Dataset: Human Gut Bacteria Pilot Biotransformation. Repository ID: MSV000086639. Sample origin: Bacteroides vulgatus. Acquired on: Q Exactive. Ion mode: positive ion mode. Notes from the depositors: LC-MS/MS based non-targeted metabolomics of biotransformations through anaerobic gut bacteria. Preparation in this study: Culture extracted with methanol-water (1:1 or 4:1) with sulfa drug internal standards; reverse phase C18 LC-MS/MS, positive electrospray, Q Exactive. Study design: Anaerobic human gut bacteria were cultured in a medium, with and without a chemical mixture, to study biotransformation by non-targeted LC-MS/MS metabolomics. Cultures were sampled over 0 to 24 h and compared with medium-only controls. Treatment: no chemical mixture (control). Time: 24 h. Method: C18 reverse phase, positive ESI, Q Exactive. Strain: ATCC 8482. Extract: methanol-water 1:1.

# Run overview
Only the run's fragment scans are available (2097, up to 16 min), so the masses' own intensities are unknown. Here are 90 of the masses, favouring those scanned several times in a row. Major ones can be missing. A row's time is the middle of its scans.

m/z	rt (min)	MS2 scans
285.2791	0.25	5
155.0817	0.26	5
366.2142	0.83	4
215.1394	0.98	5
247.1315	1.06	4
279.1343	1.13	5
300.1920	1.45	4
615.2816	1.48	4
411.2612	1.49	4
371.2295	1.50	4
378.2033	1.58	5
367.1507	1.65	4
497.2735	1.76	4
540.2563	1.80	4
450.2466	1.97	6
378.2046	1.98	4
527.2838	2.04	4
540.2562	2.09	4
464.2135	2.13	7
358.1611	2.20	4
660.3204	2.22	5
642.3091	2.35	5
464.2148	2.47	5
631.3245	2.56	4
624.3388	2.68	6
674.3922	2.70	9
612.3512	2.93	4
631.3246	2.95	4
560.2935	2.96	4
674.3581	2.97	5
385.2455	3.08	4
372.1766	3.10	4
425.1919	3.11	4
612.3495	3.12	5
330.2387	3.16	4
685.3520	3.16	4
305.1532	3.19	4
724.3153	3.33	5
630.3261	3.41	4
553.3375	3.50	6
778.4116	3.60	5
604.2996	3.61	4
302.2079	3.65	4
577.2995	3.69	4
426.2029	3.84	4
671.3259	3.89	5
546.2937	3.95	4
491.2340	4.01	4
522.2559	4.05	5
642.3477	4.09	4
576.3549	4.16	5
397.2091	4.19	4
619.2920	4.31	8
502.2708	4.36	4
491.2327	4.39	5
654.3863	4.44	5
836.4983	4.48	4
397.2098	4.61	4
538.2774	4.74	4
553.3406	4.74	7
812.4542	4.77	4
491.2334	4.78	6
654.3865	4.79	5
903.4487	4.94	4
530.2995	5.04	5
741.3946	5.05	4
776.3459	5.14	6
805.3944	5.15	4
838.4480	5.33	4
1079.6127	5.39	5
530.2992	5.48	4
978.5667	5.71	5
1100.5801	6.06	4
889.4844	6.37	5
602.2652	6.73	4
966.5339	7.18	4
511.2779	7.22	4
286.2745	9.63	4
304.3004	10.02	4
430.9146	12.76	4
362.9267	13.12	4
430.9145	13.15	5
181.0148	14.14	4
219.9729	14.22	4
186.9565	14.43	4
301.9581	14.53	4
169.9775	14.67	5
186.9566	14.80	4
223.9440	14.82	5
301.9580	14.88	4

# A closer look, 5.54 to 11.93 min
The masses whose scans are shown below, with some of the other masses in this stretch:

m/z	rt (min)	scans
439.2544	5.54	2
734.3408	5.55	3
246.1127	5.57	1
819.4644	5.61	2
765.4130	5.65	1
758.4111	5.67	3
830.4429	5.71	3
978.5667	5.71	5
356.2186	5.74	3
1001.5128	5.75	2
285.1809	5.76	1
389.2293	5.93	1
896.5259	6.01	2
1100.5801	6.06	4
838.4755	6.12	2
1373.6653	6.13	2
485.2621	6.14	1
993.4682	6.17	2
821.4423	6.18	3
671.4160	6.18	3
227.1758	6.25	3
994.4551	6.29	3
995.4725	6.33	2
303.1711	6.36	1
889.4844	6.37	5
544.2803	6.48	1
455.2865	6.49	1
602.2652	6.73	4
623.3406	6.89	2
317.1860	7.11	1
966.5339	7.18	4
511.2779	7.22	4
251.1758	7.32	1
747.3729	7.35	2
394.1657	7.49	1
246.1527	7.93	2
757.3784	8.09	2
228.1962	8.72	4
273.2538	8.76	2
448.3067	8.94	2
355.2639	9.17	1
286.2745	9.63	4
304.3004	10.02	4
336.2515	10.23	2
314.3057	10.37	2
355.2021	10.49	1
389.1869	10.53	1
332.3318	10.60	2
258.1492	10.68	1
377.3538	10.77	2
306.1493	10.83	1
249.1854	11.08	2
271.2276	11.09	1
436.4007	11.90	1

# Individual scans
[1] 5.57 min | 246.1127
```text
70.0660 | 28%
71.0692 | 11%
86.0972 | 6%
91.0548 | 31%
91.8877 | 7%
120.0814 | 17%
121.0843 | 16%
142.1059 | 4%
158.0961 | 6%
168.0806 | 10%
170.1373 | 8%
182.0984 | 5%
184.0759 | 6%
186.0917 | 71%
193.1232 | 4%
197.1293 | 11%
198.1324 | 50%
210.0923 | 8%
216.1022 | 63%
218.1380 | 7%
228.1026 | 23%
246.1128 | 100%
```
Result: Composition C14H16NO3+; not identified further. (p = 0.99).
Assigned peaks:
- 70.0660 C4H8N+ loss of C10H8O3
- 91.0548 C7H7+ loss of C7H9NO3
- 120.0814 C8H10N+ loss of C6H6O3
- 158.0961 C11H12N+ loss of C3H4O3
- 168.0806 C12H10N+ loss of C2H6O3
- 184.0759 C12H10NO+ loss of C2H6O2
- 186.0917 C12H12NO+ loss of C2H4O2
- 210.0923 C14H12NO+ loss of 2 H2O
- 216.1022 C13H14NO2+ loss of CH2O
- 228.1026 C14H14NO2+ loss of H2O
- 246.1128 precursor

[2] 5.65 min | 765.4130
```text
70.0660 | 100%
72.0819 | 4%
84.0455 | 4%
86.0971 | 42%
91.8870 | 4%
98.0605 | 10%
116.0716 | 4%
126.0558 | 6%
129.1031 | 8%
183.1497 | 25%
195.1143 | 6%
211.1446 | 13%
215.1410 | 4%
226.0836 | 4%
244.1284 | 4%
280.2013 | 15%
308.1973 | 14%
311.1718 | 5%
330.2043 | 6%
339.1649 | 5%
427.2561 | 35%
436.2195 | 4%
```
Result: Ion C35H57N8O11+, likely [M+H]+ of C35H56N8O11; structure open. (p = 0.97).
Assigned peaks:
- 70.0660 C4H8N+
- 84.0455 C4H6NO+
- 86.0971 C5H12N+
- 98.0605 C5H8NO+
- 116.0716 C5H10NO2+
- 126.0558 C6H8NO2+
- 129.1031 C6H13N2O+
- 183.1497 C10H19N2O+
- 195.1143 C10H15N2O2+
- 211.1446 C11H19N2O2+
- 308.1973 C16H26N3O3+
- 339.1649 C14H27O9+

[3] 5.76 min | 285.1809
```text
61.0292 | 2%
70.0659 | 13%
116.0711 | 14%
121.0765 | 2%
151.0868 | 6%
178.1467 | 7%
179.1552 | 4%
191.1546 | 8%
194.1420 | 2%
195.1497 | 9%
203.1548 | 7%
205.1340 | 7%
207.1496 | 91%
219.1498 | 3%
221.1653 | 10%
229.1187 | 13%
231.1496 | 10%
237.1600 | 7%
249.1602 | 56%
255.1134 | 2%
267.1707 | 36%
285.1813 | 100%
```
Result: Ion C14H25N2O4+, likely [M+H]+ of C14H24N2O4; structure open. (p = 0.99). Class: Diazines.
Assigned peaks:
- 70.0659 C4H8N+
- 116.0711 C5H10NO2+ loss of C9H15NO2
- 151.0868 C8H11N2O+ loss of C6H14O3
- 191.1546 C12H19N2+ loss of C2H6O4
- 195.1497 C11H19N2O+ loss of C3H6O3
- 203.1548 C13H19N2+
- 205.1340 C12H17N2O+
- 207.1496 C12H19N2O+ loss of C2H6O3
- 221.1653 C13H21N2O+ loss of CH2O2 + H2O
- 229.1187 C10H17N2O4+ loss of C4H8
- 231.1496 C14H19N2O+ loss of 3 H2O
- 237.1600 C13H21N2O2+ loss of CH4O2
- 249.1602 C14H21N2O2+ loss of 2 H2O
- 267.1707 C14H23N2O3+ loss of H2O
- 285.1813 precursor

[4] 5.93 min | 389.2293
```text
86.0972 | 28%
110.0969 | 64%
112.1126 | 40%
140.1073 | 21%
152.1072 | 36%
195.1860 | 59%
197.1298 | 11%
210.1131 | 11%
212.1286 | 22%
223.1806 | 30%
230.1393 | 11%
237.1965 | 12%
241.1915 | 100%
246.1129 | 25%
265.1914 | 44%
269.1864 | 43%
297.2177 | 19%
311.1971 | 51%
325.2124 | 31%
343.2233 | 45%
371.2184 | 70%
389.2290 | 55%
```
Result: Ion C18H33N2O7+, likely [M+H]+ of C18H32N2O7; structure open. (p = 0.93).
Assigned peaks:
- 86.0972 C5H12N+
- 110.0969 C7H12N+
- 112.1126 C7H14N+
- 140.1073 C8H14NO+
- 152.1072 C9H14NO+
- 195.1860 C12H23N2+ loss of C6H10O7
- 197.1298 C10H17N2O2+ loss of C8H16O5
- 210.1131 C11H16NO3+ loss of C7H17NO4
- 212.1286 C11H18NO3+ loss of C7H15NO4
- 223.1806 C13H23N2O+ loss of C5H10O6
- 230.1393 C11H20NO4+ loss of C7H13NO3
- 237.1965 C14H25N2O+ loss of C4H8O6
- 241.1915 C13H25N2O2+ loss of C5H8O5
- 265.1914 C15H25N2O2+ loss of C3H8O5
- 269.1864 C14H25N2O3+ loss of C4H8O4
- 297.2177 C16H29N2O3+ loss of C2H4O4
- 311.1971 C16H27N2O4+ loss of C2H6O3
- 325.2124 C17H29N2O4+ loss of CH2O2 + H2O
- 343.2233 C17H31N2O5+ loss of CH2O2
- 371.2184 C18H31N2O6+ loss of H2O
- 389.2290 precursor

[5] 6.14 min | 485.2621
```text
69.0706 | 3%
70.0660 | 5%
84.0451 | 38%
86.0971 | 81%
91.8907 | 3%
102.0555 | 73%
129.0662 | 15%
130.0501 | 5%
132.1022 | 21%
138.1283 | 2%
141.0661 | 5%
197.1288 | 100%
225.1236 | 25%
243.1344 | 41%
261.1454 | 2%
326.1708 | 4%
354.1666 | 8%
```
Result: Ion C22H37N4O8+, likely [M+H]+ of C22H36N4O8; structure open. (p = 0.91). Class: Polypeptides.
Assigned peaks:
- 70.0660 C4H8N+
- 84.0451 C4H6NO+
- 86.0971 C5H12N+
- 102.0555 C4H8NO2+
- 129.0662 C5H9N2O2+
- 130.0501 C5H8NO3+
- 132.1022 C6H14NO2+
- 141.0661 C6H9N2O2+
- 197.1288 C10H17N2O2+
- 225.1236 C11H17N2O3+
- 243.1344 C11H19N2O4+
- 326.1708 C15H24N3O5+ loss of C7H13NO3
- 354.1666 C16H24N3O6+ loss of C6H13NO2

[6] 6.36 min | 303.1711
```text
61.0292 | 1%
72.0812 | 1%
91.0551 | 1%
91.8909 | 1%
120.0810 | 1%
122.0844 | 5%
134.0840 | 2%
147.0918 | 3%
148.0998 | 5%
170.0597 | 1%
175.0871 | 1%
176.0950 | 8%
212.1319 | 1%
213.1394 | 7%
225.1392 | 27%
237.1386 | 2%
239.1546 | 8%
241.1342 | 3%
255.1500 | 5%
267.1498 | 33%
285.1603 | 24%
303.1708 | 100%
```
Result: Ion C17H23N2O3+, likely [M+H]+ of C17H22N2O3; structure open. (p = 0.99).
Assigned peaks:
- 91.0551 C7H7+
- 122.0844 C7H10N2+•
- 147.0918 C9H11N2+ loss of C8H12O3
- 148.0998 C9H12N2+•
- 176.0950 C10H12N2O+•
- 213.1394 C14H17N2+ loss of C3H6O3
- 225.1392 C15H17N2+ loss of C2H6O3
- 237.1386 C16H17N2+
- 239.1546 C16H19N2+ loss of CH2O2 + H2O
- 241.1342 C15H17N2O+ loss of C2H6O2
- 255.1500 C16H19N2O+ loss of CH4O2
- 267.1498 C17H19N2O+ loss of 2 H2O
- 285.1603 C17H21N2O2+ loss of H2O
- 303.1708 precursor

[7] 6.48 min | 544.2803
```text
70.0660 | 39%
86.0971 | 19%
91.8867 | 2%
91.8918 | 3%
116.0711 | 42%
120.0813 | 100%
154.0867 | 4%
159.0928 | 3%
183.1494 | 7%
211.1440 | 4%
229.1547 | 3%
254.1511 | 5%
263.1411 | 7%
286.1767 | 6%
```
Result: Composition C27H38N5O7+; not identified further. (p = 0.95). Class: Polypeptides.
Assigned peaks:
- 70.0660 C4H8N+
- 86.0971 C5H12N+
- 116.0711 C5H10NO2+
- 120.0813 C8H10N+
- 154.0867 C8H12NO2+
- 183.1494 C10H19N2O+
- 211.1440 C11H19N2O2+
- 254.1511 C12H20N3O3+
- 286.1767 C13H24N3O4+

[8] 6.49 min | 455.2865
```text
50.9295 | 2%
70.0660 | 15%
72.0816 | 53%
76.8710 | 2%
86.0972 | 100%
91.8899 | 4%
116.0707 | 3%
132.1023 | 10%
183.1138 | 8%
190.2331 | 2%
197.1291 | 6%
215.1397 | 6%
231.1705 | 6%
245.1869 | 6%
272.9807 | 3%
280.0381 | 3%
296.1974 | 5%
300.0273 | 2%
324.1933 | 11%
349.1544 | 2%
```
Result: Composition C22H39N4O6+; not identified further. (p = 0.99).
Assigned peaks:
- 70.0660 C4H8N+
- 72.0816 C4H10N+
- 86.0972 C5H12N+
- 132.1023 C6H14NO2+
- 183.1138 C9H15N2O2+
- 197.1291 C10H17N2O2+
- 215.1397 C10H19N2O3+
- 231.1705 C11H23N2O3+
- 245.1869 C12H25N2O3+
- 296.1974 C15H26N3O3+ loss of C7H13NO3
- 324.1933 C16H26N3O4+ loss of C6H13NO2

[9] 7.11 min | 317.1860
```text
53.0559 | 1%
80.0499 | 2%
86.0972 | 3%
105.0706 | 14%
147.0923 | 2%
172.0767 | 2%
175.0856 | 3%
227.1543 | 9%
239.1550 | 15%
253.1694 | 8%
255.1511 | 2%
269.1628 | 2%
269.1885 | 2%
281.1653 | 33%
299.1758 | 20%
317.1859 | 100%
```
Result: Best formula C18H24N2O3 as [M+H]+; not identified further.
Assigned peaks:
- 80.0499 C5H6N+
- 86.0972 C5H12N+
- 105.0706 C8H9+
- 147.0923 C9H11N2+ loss of C9H14O3
- 172.0767 C11H10NO+ loss of C7H15NO2
- 227.1543 C15H19N2+ loss of C3H6O3
- 239.1550 C16H19N2+ loss of C2H6O3
- 281.1653 C18H21N2O+ loss of 2 H2O
- 299.1758 C18H23N2O2+ loss of H2O
- 317.1859 precursor

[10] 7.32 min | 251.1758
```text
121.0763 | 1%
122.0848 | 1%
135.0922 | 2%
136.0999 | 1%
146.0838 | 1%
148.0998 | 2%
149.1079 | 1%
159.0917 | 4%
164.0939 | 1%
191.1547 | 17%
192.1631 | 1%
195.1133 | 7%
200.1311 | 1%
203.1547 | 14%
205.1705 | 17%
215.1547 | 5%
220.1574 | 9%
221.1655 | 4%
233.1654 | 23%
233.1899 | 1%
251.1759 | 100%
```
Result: Ion C14H23N2O2+, likely [M+H]+ of C14H22N2O2; structure open. (p = 0.85).
Assigned peaks:
- 121.0763 C7H9N2+ loss of C7H14O2
- 135.0922 C8H11N2+ loss of C6H12O2
- 191.1547 C12H19N2+ loss of C2H4O2
- 195.1133 C10H15N2O2+ loss of C4H8
- 203.1547 C13H19N2+ loss of CH4O2
- 205.1705 C13H21N2+ loss of CH2O2
- 215.1547 C14H19N2+ loss of 2 H2O
- 220.1574 C13H20N2O+•
- 221.1655 C13H21N2O+ loss of CH2O
- 233.1654 C14H21N2O+ loss of H2O
- 251.1759 precursor

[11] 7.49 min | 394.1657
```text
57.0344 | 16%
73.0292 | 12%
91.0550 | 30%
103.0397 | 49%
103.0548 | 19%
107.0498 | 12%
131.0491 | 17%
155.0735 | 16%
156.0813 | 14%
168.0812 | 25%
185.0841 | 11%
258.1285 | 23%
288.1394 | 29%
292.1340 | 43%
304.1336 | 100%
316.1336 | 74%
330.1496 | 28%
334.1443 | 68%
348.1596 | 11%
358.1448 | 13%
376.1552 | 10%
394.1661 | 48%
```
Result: Ion C23H24NO5+, likely [M+H]+ of C23H23NO5; structure open. (p = 0.75).
Assigned peaks:
- 57.0344 C3H5O+
- 73.0292 C3H5O2+
- 91.0550 C7H7+
- 103.0397 C4H7O3+
- 103.0548 C8H7+
- 107.0498 C7H7O+
- 131.0491 C9H7O+
- 155.0735 C11H9N+•
- 156.0813 C11H10N+
- 168.0812 C12H10N+
- 185.0841 C12H11NO+•
- 258.1285 C19H16N+ loss of C4H8O5
- 288.1394 C20H18NO+ loss of C3H6O4
- 292.1340 C19H18NO2+ loss of C4H6O3
- 304.1336 C20H18NO2+ loss of C3H6O3
- 316.1336 C21H18NO2+ loss of C2H6O3
- 330.1496 C22H20NO2+ loss of CH2O2 + H2O
- 334.1443 C21H20NO3+ loss of C2H4O2
- 348.1596 C22H22NO3+ loss of CH2O2
- 358.1448 C23H20NO3+ loss of 2 H2O
- 376.1552 C23H22NO4+ loss of H2O
- 394.1661 precursor

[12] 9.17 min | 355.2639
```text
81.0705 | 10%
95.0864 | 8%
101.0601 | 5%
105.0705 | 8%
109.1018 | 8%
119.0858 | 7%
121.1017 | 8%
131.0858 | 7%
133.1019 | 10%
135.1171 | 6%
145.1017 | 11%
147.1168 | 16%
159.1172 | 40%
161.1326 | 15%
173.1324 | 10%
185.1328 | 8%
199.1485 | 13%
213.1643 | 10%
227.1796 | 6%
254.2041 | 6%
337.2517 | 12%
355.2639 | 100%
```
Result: Composition C24H35O2+; not identified further. (p = 1.00). Class: Steroids and steroid derivatives.
Assigned peaks:
- 81.0705 C6H9+
- 95.0864 C7H11+
- 101.0601 C5H9O2+
- 105.0705 C8H9+
- 109.1018 C8H13+
- 119.0858 C9H11+
- 121.1017 C9H13+
- 131.0858 C10H11+
- 133.1019 C10H13+
- 135.1171 C10H15+
- 145.1017 C11H13+
- 147.1168 C11H15+
- 159.1172 C12H15+ loss of C12H20O2
- 161.1326 C12H17+ loss of C12H18O2
- 173.1324 C13H17+ loss of C11H18O2
- 185.1328 C14H17+ loss of C10H18O2
- 199.1485 C15H19+ loss of C9H16O2
- 213.1643 C16H21+ loss of C8H14O2
- 227.1796 C17H23+ loss of C7H12O2
- 254.2041 C19H26+•
- 355.2639 precursor

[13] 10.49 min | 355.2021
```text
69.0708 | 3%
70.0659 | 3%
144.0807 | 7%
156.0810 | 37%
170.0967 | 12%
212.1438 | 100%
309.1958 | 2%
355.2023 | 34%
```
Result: Composition C21H27N2O3+; not identified further. (p = 0.99).
Assigned peaks:
- 144.0807 C10H10N+
- 156.0810 C11H10N+ loss of C10H17NO3
- 170.0967 C12H12N+ loss of C9H15NO3
- 212.1438 C15H18N+ loss of C6H9NO3
- 355.2023 precursor

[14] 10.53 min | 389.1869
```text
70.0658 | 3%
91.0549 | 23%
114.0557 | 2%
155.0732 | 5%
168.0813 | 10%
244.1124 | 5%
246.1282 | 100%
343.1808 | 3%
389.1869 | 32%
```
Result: Ion C24H25N2O3+, likely [M+H]+ of C24H24N2O3; structure open. (p = 0.78).
Assigned peaks:
- 91.0549 C7H7+
- 168.0813 C12H10N+
- 244.1124 C18H14N+ loss of C6H11NO3
- 246.1282 C18H16N+ loss of C6H9NO3
- 389.1869 precursor

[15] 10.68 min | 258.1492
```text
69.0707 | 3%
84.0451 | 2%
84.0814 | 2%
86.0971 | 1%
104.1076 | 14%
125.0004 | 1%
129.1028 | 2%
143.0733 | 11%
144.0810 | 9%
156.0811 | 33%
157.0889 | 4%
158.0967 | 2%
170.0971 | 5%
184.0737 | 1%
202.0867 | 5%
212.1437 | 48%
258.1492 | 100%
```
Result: Ion C16H20NO2+, likely [M+H]+ of C16H19NO2; structure open. (p = 0.97). Class: Carboxylic acids and derivatives.
Assigned peaks:
- 69.0707 C5H9+ loss of C11H11NO2
- 84.0451 C4H6NO+ loss of C12H14O
- 84.0814 C5H10N+ loss of C11H10O2
- 104.1076 C5H14NO+ loss of C11H6O
- 143.0733 C10H9N+•
- 144.0810 C10H10N+ loss of C6H10O2
- 156.0811 C11H10N+ loss of C5H10O2
- 170.0971 C12H12N+ loss of C4H8O2
- 202.0867 C12H12NO2+ loss of C4H8
- 212.1437 C15H18N+ loss of CH2O2
- 258.1492 precursor
Structure candidates for C16H19NO2 [M+H]+, most likely first:
- 4-methyl-2-(naphthalen-2-ylamino)pentanoic acid, CC(C)CC(Nc1ccc2ccccc2c1)C(=O)O (0.15)
- something else (0.85)

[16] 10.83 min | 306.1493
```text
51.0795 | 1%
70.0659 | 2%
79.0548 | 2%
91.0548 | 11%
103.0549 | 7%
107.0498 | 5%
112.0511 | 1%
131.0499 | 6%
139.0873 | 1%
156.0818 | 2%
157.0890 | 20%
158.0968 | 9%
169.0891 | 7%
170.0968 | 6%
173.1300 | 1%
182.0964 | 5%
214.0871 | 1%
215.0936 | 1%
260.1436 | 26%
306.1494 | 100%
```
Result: Ion C20H20NO2+, likely [M+H]+ of C20H19NO2; structure open. (p = 0.98).
Assigned peaks:
- 70.0659 C4H8N+
- 79.0548 C6H7+
- 91.0548 C7H7+
- 103.0549 C8H7+
- 107.0498 C7H7O+ loss of C13H13NO
- 131.0499 C9H7O+ loss of C11H13NO
- 156.0818 C11H10N+ loss of C9H10O2
- 157.0890 C11H11N+•
- 158.0968 C11H12N+ loss of C9H8O2
- 169.0891 C12H11N+•
- 170.0968 C12H12N+ loss of C8H8O2
- 182.0964 C13H12N+ loss of C7H8O2
- 214.0871 C13H12NO2+ loss of C7H8
- 260.1436 C19H18N+ loss of CH2O2
- 306.1494 precursor
Structure candidates for C20H19NO2 [M+H]+, most likely first:
- 2-(2-methyl-5-phenylpyrrol-1-yl)-3-phenylpropanoic acid, Cc1ccc(-c2ccccc2)n1C(Cc1ccccc1)C(=O)O (0.45)
- something else (0.55)

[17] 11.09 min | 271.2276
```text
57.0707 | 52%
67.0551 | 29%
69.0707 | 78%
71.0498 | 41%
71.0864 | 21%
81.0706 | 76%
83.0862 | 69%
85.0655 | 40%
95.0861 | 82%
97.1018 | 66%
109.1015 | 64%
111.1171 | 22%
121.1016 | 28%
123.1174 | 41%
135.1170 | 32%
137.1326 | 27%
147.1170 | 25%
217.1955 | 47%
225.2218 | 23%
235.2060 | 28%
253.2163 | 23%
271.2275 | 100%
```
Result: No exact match. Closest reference: FA 16:1 ([M+H]+ 255.2319), shifted by +15.9949 (+O). Ion C16H31O3+, neutral C16H30O3. Suggests an extra oxygen (hydroxylated or oxidized form). The formula is firmer than the structure.
Assigned peaks:
- 57.0707 C4H9+
- 67.0551 C5H7+
- 69.0707 C5H9+
- 71.0498 C4H7O+
- 71.0864 C5H11+
- 81.0706 C6H9+ loss of C10H22O3
- 83.0862 C6H11+ loss of C10H20O3
- 85.0655 C5H9O+ loss of C11H22O2
- 95.0861 C7H11+ loss of C9H20O3
- 97.1018 C7H13+ loss of C9H18O3
- 109.1015 C8H13+ loss of C8H18O3
- 111.1171 C8H15+ loss of C8H16O3
- 121.1016 C9H13+
- 123.1174 C9H15+ loss of C7H16O3
- 135.1170 C10H15+
- 137.1326 C10H17+ loss of C6H14O3
- 235.2060 C16H27O+ loss of 2 H2O
- 253.2163 C16H29O2+ loss of H2O
- 271.2275 precursor

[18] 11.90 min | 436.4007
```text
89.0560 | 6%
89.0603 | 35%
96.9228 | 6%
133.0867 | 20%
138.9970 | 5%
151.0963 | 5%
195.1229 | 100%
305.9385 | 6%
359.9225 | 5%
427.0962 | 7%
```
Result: Ion C24H54NO5+, likely [M+NH4]+ of C24H50O5; structure open. (p = 0.91). Class: Organooxygen compounds.
Assigned peaks:
- 151.0963 C6H15O4+
- 195.1229 C8H19O5+
Structure candidates for C24H50O5 [M+NH4]+, most likely first:
- 2-[2-[2-(2-hexadecoxyethoxy)ethoxy]ethoxy]ethanol, CCCCCCCCCCCCCCCCOCCOCCOCCOCCO (0.51)
- something else (0.49)

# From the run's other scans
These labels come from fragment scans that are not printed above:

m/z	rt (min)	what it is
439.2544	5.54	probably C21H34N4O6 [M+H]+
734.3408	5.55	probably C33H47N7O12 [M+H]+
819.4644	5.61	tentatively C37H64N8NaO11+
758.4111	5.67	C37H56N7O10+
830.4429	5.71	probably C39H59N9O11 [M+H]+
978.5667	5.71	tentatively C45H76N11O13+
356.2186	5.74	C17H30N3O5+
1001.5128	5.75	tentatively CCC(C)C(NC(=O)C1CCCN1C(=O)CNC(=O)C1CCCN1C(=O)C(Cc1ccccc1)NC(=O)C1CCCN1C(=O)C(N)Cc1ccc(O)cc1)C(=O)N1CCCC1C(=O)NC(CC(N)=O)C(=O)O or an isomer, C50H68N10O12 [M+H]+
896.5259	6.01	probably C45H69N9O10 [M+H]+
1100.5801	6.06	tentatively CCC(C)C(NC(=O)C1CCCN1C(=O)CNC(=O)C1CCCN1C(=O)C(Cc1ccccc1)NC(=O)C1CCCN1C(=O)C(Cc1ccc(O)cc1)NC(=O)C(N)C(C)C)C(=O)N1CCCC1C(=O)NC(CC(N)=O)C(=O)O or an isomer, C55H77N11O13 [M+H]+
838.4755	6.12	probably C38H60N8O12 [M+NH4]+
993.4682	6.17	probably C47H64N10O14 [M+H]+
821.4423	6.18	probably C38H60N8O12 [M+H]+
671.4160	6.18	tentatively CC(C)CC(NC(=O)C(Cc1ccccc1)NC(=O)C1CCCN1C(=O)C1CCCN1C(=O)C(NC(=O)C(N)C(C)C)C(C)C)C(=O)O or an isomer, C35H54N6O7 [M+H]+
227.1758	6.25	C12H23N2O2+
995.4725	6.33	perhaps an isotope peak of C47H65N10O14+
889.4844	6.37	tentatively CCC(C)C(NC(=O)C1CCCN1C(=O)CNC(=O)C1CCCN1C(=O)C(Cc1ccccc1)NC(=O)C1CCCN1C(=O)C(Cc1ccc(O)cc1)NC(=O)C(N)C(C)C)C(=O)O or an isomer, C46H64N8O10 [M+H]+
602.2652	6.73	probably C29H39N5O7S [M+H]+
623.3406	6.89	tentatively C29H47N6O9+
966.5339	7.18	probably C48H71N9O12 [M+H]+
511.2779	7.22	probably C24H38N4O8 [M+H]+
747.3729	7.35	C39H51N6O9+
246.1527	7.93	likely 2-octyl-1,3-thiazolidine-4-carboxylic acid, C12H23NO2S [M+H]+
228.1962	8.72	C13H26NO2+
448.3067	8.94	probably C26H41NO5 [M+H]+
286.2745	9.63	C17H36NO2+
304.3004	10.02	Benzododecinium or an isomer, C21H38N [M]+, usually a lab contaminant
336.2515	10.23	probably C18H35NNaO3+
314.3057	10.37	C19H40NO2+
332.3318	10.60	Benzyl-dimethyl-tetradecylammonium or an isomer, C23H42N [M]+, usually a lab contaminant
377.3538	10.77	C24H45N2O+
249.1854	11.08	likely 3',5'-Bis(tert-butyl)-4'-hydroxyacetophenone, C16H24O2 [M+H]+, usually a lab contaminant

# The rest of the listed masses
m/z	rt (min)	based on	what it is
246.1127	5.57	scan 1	C14H16NO3+
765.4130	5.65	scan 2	probably C35H56N8O11 [M+H]+
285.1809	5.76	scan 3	probably C14H24N2O4 [M+H]+
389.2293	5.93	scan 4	probably C18H32N2O7 [M+H]+
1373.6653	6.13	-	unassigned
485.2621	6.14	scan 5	probably C22H36N4O8 [M+H]+
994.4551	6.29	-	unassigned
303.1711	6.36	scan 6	probably C17H22N2O3 [M+H]+
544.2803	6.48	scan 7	C27H38N5O7+
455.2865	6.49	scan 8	C22H39N4O6+
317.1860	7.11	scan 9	probably C18H24N2O3 [M+H]+
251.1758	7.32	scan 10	probably C14H22N2O2 [M+H]+
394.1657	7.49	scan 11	probably C23H23NO5 [M+H]+
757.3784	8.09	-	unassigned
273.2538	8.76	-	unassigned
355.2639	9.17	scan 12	C24H35O2+
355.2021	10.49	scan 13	C21H27N2O3+
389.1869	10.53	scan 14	probably C24H24N2O3 [M+H]+
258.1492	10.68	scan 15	probably C16H19NO2 [M+H]+
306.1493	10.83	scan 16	probably C20H19NO2 [M+H]+
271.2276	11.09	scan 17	probably C16H30O3 [M+H]+
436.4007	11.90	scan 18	probably C24H50O5 [M+NH4]+